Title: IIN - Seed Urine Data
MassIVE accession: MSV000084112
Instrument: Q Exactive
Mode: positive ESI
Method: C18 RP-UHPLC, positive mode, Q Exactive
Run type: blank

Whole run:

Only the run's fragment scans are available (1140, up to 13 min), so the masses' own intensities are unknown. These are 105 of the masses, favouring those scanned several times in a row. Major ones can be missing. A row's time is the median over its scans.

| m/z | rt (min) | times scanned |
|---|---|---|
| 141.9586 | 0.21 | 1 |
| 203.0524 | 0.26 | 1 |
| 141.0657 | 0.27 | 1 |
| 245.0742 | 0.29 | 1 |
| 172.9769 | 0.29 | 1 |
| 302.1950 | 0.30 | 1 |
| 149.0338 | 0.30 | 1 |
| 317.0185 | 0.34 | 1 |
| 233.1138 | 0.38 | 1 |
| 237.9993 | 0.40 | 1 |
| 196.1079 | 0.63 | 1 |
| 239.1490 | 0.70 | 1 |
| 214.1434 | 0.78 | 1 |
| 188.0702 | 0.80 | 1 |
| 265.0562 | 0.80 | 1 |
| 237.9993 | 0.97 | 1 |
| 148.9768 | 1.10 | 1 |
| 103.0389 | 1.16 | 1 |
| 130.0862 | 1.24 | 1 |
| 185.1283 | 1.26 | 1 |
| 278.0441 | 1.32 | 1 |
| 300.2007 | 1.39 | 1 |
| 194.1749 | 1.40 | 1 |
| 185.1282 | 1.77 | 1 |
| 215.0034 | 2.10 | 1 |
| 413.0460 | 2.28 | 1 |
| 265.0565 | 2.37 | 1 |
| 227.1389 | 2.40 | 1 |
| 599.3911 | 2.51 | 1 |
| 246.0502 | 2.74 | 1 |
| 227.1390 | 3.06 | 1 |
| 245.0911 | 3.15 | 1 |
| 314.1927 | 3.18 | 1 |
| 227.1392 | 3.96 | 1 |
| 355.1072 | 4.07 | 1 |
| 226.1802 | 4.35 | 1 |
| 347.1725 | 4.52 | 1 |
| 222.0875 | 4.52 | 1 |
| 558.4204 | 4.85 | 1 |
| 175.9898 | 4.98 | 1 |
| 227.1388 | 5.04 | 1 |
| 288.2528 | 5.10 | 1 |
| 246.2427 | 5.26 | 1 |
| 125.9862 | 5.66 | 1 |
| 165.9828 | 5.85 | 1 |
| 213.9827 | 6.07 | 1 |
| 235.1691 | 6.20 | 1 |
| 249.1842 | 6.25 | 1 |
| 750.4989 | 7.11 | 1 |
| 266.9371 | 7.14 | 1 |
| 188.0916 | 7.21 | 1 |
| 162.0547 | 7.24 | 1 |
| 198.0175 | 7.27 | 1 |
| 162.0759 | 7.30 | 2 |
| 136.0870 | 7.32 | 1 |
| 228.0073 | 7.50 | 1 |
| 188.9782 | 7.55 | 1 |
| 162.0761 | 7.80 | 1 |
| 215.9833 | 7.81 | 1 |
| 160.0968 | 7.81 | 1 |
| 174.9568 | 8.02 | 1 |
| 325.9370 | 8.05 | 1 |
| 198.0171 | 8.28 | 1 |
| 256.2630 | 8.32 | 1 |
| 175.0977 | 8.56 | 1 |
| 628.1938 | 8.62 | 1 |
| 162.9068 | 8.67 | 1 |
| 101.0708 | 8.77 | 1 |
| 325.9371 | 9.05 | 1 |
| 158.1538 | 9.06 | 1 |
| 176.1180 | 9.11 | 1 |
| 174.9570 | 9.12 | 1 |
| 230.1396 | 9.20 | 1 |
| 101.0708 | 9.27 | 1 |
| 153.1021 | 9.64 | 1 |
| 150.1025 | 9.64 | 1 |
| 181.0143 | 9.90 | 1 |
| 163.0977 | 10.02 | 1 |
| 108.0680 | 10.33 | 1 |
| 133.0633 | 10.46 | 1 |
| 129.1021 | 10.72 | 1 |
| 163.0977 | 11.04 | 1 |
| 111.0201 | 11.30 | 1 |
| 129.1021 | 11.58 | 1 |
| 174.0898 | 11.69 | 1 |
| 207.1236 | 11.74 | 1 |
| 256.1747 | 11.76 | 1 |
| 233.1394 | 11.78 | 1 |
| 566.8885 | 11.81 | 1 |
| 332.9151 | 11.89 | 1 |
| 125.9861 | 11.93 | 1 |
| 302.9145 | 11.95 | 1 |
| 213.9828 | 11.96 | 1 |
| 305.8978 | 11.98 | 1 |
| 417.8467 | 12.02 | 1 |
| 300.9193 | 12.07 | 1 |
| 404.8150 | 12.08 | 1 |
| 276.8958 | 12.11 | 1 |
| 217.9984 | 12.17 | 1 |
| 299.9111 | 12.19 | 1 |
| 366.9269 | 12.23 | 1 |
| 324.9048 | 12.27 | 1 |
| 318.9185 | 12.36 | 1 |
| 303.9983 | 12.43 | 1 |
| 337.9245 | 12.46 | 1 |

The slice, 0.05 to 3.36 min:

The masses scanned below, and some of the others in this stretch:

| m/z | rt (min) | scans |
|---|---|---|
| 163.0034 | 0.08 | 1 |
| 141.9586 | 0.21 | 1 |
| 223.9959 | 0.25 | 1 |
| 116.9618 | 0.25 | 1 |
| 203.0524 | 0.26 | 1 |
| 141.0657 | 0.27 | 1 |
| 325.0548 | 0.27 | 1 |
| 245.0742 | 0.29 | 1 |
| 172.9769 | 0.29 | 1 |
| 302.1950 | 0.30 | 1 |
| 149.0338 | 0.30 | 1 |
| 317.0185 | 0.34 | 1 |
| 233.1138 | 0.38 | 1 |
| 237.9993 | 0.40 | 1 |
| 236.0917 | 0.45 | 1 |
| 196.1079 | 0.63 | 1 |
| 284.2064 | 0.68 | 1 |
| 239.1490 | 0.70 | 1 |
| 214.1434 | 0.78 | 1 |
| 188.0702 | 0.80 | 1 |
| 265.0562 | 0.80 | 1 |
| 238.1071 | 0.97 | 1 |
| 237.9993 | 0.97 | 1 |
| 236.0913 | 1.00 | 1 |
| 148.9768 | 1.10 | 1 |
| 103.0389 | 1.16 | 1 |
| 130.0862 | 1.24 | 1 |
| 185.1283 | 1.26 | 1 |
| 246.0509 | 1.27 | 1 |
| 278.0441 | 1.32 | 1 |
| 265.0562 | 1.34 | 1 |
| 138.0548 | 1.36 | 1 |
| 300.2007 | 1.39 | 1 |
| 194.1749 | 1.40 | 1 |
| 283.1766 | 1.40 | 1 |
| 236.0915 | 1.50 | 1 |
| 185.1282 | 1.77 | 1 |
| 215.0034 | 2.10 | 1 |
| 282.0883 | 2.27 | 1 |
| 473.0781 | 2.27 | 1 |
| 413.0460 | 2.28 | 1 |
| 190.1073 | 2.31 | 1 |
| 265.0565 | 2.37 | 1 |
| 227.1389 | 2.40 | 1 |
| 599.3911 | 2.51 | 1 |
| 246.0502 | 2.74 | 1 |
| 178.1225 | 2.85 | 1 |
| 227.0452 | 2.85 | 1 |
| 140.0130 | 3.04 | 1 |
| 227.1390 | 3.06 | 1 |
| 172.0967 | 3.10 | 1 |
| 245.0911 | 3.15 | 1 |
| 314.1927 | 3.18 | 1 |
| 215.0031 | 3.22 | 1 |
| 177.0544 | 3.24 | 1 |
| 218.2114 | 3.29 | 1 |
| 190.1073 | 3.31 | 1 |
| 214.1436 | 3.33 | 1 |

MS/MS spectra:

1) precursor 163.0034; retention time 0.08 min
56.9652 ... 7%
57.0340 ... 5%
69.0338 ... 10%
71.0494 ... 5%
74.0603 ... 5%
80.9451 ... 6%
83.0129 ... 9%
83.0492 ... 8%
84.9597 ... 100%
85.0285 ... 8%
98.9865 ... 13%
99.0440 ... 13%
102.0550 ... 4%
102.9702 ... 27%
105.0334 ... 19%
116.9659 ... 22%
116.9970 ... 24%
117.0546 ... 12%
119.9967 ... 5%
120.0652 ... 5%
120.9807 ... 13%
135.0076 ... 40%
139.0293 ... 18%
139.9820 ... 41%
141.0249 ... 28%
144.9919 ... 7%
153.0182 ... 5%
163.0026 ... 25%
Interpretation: Likely calcium adduct ion: CaC3H6N3ONa+. Estimated probability 0.55.

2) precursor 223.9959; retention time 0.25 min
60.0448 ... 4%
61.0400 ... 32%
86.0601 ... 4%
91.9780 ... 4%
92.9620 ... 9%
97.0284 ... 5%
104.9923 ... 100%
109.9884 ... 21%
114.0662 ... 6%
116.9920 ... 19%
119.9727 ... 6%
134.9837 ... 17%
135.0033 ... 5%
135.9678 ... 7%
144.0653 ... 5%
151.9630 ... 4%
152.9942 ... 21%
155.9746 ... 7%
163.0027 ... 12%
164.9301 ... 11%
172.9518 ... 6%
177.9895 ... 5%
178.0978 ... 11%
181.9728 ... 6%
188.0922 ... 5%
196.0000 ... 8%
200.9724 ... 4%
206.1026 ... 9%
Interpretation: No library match. No confident formula.

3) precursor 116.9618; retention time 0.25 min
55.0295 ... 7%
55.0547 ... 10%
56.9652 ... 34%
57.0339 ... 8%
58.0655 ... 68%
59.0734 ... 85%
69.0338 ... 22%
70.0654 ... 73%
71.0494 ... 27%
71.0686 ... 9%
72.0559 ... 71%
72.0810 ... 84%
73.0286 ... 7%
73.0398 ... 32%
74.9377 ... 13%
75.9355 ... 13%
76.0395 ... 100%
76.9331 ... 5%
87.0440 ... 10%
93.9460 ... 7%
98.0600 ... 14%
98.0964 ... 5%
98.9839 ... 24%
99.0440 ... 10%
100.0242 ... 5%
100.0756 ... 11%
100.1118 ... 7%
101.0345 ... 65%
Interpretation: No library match. No confident formula.

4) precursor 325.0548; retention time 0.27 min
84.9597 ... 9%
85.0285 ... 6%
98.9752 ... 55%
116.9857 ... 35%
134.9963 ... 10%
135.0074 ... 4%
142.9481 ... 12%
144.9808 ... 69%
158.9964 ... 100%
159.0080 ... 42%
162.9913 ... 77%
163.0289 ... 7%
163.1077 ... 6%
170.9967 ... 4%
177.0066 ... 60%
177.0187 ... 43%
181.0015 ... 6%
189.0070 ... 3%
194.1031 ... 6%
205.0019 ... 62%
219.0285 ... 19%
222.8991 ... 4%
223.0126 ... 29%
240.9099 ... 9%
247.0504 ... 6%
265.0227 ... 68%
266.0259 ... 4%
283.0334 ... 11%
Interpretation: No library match. No confident formula. Low-mass fragments fit 85.0285 C4H5O2+.

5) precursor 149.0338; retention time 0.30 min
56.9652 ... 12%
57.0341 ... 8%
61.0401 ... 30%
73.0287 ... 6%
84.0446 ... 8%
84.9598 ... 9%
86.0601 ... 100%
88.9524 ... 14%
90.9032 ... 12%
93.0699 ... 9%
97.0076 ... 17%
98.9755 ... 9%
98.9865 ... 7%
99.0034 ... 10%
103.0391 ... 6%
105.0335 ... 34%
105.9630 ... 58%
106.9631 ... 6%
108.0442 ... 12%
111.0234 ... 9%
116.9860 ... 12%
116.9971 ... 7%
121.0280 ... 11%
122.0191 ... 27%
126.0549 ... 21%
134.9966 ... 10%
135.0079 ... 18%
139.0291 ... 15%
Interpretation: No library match. No confident formula. Low-mass fragments fit 103.0391 C4H7O3+, 86.0601 C4H8NO+, 84.0446 C4H6NO+, 73.0287 C3H5O2+, 57.0341 C3H5O+.

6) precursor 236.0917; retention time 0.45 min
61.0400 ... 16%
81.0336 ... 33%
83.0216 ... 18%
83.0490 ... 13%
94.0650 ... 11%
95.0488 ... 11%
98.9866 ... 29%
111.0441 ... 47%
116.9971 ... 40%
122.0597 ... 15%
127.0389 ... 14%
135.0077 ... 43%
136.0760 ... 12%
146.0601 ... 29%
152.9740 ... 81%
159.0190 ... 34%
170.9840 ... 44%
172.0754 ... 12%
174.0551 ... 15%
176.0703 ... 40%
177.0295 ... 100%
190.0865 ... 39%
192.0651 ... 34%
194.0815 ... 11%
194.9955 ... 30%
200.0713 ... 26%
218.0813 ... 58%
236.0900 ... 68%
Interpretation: Likely calcium adduct ion: CaC6H18N3O4+. Estimated probability 0.68.

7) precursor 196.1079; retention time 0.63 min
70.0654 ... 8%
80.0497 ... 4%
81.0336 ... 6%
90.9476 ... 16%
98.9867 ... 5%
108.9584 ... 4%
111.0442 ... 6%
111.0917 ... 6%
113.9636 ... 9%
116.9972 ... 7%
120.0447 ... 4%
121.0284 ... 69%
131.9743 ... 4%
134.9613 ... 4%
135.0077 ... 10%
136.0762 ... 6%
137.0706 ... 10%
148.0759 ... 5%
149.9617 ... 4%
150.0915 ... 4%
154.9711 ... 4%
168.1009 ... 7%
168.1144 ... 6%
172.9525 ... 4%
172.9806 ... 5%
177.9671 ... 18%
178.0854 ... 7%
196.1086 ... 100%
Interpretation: Tentative composition C9H14N3O2+. Estimated probability 0.79.
Assigned peaks: 70.0654 C4H8N+; 80.0497 C5H6N+; 81.0336 C5H5O+; 111.0442 C6H7O2+ (C3H7N3 lost); 111.0917 C6H11N2+ (C3H3NO2 lost); 120.0447 C7H6NO+ (C2H8N2O lost); 121.0284 C7H5O2+ (C2H9N3 lost); 136.0762 C8H10NO+ (CH4N2O lost); 137.0706 C7H9N2O+ (C2H5NO lost); 196.1086 C9H14N3O2+ precursor

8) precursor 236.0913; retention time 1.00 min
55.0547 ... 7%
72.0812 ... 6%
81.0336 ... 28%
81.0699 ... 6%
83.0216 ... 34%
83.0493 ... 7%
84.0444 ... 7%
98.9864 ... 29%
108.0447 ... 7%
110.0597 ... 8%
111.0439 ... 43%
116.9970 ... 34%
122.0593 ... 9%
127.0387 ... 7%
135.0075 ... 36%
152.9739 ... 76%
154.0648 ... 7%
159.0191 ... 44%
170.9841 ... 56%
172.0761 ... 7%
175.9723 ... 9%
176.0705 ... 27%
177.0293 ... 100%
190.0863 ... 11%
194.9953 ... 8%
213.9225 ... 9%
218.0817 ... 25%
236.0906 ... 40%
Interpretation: Likely calcium adduct ion: CaC6H18N3O4+. Estimated probability 0.68.

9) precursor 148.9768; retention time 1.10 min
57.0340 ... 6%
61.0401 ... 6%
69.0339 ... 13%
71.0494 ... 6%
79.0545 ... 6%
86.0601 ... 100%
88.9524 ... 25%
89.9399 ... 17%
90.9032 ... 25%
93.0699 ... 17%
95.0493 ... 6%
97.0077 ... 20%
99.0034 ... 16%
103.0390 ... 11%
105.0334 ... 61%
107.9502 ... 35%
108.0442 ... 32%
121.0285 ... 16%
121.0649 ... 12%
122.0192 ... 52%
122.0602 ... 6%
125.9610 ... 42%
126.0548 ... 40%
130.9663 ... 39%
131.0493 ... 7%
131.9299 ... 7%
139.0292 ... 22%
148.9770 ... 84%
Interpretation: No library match. No confident formula. Neutral losses: H2O to 130.9663.

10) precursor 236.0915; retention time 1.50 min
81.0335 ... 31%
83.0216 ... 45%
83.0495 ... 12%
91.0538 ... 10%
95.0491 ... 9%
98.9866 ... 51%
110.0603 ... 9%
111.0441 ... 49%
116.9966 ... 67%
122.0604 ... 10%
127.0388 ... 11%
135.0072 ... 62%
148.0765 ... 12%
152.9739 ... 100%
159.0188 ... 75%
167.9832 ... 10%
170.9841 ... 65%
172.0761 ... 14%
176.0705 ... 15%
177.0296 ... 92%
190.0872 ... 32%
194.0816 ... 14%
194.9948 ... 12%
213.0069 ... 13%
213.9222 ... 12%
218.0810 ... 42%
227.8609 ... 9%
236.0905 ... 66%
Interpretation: Likely calcium adduct ion: CaC6H18N3O4+. Estimated probability 0.68.

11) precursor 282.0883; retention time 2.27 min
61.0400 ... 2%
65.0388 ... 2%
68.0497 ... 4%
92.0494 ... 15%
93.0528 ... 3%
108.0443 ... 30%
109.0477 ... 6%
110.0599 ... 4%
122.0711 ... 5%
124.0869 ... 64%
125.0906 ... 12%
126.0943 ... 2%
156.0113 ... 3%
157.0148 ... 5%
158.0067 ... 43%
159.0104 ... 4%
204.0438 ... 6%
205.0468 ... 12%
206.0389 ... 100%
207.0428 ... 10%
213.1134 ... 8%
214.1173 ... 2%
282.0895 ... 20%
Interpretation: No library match. No confident formula. Low-mass fragments fit 124.0869 C6H10N3+, 108.0443 C6H6NO+, 92.0494 C6H6N+.

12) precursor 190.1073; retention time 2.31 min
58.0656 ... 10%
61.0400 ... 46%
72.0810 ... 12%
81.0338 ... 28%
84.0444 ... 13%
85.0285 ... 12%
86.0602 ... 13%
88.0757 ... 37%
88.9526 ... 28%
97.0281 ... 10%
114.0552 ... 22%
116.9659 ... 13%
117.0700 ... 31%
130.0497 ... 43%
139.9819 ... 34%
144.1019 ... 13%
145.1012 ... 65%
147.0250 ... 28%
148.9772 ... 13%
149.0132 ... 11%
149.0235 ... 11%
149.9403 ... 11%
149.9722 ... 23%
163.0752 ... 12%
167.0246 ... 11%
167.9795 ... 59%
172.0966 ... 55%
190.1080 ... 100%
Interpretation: Ion formula C8H16NO4+; adduct and structure open.

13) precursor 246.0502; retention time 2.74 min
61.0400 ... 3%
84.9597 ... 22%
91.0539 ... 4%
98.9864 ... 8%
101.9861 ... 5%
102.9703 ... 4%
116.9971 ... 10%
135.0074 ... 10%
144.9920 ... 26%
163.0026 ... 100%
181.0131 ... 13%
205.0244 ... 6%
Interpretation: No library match. Formula candidates: C11H8N3O4+, score 0.16.

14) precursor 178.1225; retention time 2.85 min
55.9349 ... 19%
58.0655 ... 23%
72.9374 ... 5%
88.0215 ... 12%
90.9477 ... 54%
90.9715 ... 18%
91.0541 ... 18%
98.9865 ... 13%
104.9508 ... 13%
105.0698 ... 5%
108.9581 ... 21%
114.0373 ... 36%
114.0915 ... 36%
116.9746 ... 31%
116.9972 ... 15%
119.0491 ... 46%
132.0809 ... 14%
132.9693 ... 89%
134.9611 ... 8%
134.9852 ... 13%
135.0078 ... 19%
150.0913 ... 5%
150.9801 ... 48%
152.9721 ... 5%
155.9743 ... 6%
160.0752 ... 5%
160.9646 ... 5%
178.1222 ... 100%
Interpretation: Tentative composition C11H16NO+. Much of the strong signal is not assigned to this ion.

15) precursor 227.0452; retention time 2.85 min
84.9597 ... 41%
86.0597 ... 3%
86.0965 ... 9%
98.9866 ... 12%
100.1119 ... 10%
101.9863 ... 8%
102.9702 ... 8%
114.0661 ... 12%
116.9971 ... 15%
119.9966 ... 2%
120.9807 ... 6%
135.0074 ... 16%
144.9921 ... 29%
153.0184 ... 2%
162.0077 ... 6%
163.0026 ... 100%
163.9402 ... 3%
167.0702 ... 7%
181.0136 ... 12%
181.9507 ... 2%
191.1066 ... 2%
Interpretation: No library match. No confident formula.

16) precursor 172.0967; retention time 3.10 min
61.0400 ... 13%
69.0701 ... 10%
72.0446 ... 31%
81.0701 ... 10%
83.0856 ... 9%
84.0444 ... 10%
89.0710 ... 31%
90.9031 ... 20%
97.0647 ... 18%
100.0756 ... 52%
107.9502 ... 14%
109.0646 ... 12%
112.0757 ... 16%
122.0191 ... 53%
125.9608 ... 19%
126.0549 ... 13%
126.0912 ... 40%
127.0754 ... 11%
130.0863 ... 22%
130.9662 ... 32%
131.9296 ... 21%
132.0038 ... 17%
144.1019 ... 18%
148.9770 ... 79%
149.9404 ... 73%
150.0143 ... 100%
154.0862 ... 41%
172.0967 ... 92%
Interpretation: Ion formula C8H14NO3+; adduct and structure open. Much of the strong signal is not assigned to this ion.

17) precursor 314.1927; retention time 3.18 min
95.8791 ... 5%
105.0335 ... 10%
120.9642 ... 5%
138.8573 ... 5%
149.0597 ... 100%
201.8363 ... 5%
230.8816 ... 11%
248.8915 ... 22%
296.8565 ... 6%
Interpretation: Tentative composition C14H29NNaO5+. This ion alone may not settle the call. Estimated probability 0.67.
Assigned peaks: 105.0335 C7H5O+; 149.0597 C9H9O2+

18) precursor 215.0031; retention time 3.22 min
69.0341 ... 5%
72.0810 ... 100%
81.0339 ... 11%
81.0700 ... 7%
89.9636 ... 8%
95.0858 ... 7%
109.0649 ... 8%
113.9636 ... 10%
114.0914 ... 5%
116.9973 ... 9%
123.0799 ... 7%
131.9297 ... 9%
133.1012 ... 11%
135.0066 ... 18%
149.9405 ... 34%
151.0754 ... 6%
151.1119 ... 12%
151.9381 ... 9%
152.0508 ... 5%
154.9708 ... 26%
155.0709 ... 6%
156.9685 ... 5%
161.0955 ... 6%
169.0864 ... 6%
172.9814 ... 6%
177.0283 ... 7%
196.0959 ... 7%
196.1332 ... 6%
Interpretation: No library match. No confident formula. Low-mass fragments fit 81.0339 C5H5O+, 69.0341 C4H5O+.

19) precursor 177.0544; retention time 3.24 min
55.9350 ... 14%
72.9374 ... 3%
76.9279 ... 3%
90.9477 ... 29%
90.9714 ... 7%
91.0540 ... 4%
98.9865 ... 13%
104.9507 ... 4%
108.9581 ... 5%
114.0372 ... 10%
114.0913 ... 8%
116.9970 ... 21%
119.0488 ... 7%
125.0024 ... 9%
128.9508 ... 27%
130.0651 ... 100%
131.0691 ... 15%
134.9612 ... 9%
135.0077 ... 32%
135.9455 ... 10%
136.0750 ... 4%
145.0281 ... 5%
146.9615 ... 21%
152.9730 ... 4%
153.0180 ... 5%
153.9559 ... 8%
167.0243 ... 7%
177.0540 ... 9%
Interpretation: Tentative composition C10H9O3+. This ion alone may not settle the call. Much of the strong signal is not assigned to this ion.

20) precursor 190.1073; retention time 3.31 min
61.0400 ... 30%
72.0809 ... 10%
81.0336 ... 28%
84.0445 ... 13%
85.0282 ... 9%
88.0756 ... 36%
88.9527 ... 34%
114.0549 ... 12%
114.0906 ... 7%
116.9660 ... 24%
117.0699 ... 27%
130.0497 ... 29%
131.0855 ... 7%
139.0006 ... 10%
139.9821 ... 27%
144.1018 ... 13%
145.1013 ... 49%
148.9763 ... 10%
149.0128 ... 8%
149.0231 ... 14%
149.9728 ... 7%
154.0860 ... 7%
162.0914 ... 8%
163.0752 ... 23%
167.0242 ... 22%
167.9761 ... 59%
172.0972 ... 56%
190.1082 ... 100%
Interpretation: Ion formula C8H16NO4+; adduct and structure open. Much of the strong signal is not assigned to this ion.

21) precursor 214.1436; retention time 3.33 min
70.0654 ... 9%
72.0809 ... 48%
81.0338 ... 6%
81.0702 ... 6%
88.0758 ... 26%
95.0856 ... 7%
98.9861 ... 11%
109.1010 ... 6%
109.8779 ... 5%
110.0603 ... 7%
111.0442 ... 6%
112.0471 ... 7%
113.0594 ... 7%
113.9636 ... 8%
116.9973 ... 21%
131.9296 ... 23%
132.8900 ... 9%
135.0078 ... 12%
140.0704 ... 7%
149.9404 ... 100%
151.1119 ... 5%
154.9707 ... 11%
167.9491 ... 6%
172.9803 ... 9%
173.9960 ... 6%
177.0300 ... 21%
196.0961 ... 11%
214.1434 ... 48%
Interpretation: Tentative composition C11H20NO3+. Much of the strong signal is not assigned to this ion.

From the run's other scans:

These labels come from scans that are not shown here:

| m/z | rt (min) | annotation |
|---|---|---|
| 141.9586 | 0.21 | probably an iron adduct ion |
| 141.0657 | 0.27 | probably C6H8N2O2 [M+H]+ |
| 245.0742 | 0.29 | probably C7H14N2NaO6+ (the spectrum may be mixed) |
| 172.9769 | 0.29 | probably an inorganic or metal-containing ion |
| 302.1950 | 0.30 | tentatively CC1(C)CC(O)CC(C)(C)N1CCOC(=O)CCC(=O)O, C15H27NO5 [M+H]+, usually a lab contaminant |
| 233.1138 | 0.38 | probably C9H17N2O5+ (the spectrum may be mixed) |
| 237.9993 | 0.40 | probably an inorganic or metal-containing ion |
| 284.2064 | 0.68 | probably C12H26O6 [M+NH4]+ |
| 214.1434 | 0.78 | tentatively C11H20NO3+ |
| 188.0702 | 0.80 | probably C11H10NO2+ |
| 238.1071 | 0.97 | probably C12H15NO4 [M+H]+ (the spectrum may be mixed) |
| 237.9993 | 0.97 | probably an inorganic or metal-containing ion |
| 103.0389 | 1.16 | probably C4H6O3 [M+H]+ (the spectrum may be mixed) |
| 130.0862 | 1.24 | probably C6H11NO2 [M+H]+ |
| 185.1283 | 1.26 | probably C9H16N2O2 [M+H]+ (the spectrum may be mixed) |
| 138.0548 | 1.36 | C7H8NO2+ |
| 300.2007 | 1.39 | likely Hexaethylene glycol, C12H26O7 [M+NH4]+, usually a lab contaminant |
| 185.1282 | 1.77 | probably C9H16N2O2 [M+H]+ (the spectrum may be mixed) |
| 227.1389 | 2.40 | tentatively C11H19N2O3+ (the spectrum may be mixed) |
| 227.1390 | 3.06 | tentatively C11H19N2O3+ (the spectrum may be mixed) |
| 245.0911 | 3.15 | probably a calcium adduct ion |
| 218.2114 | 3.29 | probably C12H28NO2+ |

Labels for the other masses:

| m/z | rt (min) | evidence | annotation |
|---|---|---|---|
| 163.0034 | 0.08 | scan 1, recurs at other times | probably a calcium adduct ion (perhaps background, or a peak's tail) |
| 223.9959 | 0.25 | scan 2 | unknown |
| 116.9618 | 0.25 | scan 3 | unknown |
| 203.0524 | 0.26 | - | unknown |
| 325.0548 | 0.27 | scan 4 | unknown |
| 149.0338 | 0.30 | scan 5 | unknown |
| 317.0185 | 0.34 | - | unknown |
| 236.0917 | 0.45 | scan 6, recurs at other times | probably a calcium adduct ion (perhaps background, or a peak's tail) |
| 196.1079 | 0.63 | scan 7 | tentatively C9H14N3O2+ |
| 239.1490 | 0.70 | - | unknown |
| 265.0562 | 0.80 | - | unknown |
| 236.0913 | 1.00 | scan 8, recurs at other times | probably a calcium adduct ion (perhaps background, or a peak's tail) |
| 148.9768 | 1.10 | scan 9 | unknown |
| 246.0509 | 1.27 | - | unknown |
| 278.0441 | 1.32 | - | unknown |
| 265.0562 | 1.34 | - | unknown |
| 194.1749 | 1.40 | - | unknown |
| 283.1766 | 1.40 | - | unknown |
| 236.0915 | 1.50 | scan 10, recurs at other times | probably a calcium adduct ion (perhaps background, or a peak's tail) |
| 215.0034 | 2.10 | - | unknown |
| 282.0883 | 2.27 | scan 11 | unknown |
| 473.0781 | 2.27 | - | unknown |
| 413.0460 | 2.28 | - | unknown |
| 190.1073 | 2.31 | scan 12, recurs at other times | probably C8H16NO4+ (perhaps background, or a peak's tail) |
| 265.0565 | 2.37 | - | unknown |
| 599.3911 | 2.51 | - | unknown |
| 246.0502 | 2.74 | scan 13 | unknown |
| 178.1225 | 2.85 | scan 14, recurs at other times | tentatively C11H16NO+ (the spectrum may be mixed) (perhaps background, or a peak's tail) |
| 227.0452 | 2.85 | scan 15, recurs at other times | unknown (perhaps background, or a peak's tail) |
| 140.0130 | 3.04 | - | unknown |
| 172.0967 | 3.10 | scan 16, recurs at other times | probably C8H14NO3+ (the spectrum may be mixed) (perhaps background, or a peak's tail) |
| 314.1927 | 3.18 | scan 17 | tentatively C14H29NNaO5+ |
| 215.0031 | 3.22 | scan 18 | unknown |
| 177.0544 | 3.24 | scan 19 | tentatively C10H9O3+ (the spectrum may be mixed) |
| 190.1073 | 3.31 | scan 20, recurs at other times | probably C8H16NO4+ (the spectrum may be mixed) (perhaps background, or a peak's tail) |
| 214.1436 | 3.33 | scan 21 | tentatively C11H20NO3+ (the spectrum may be mixed) |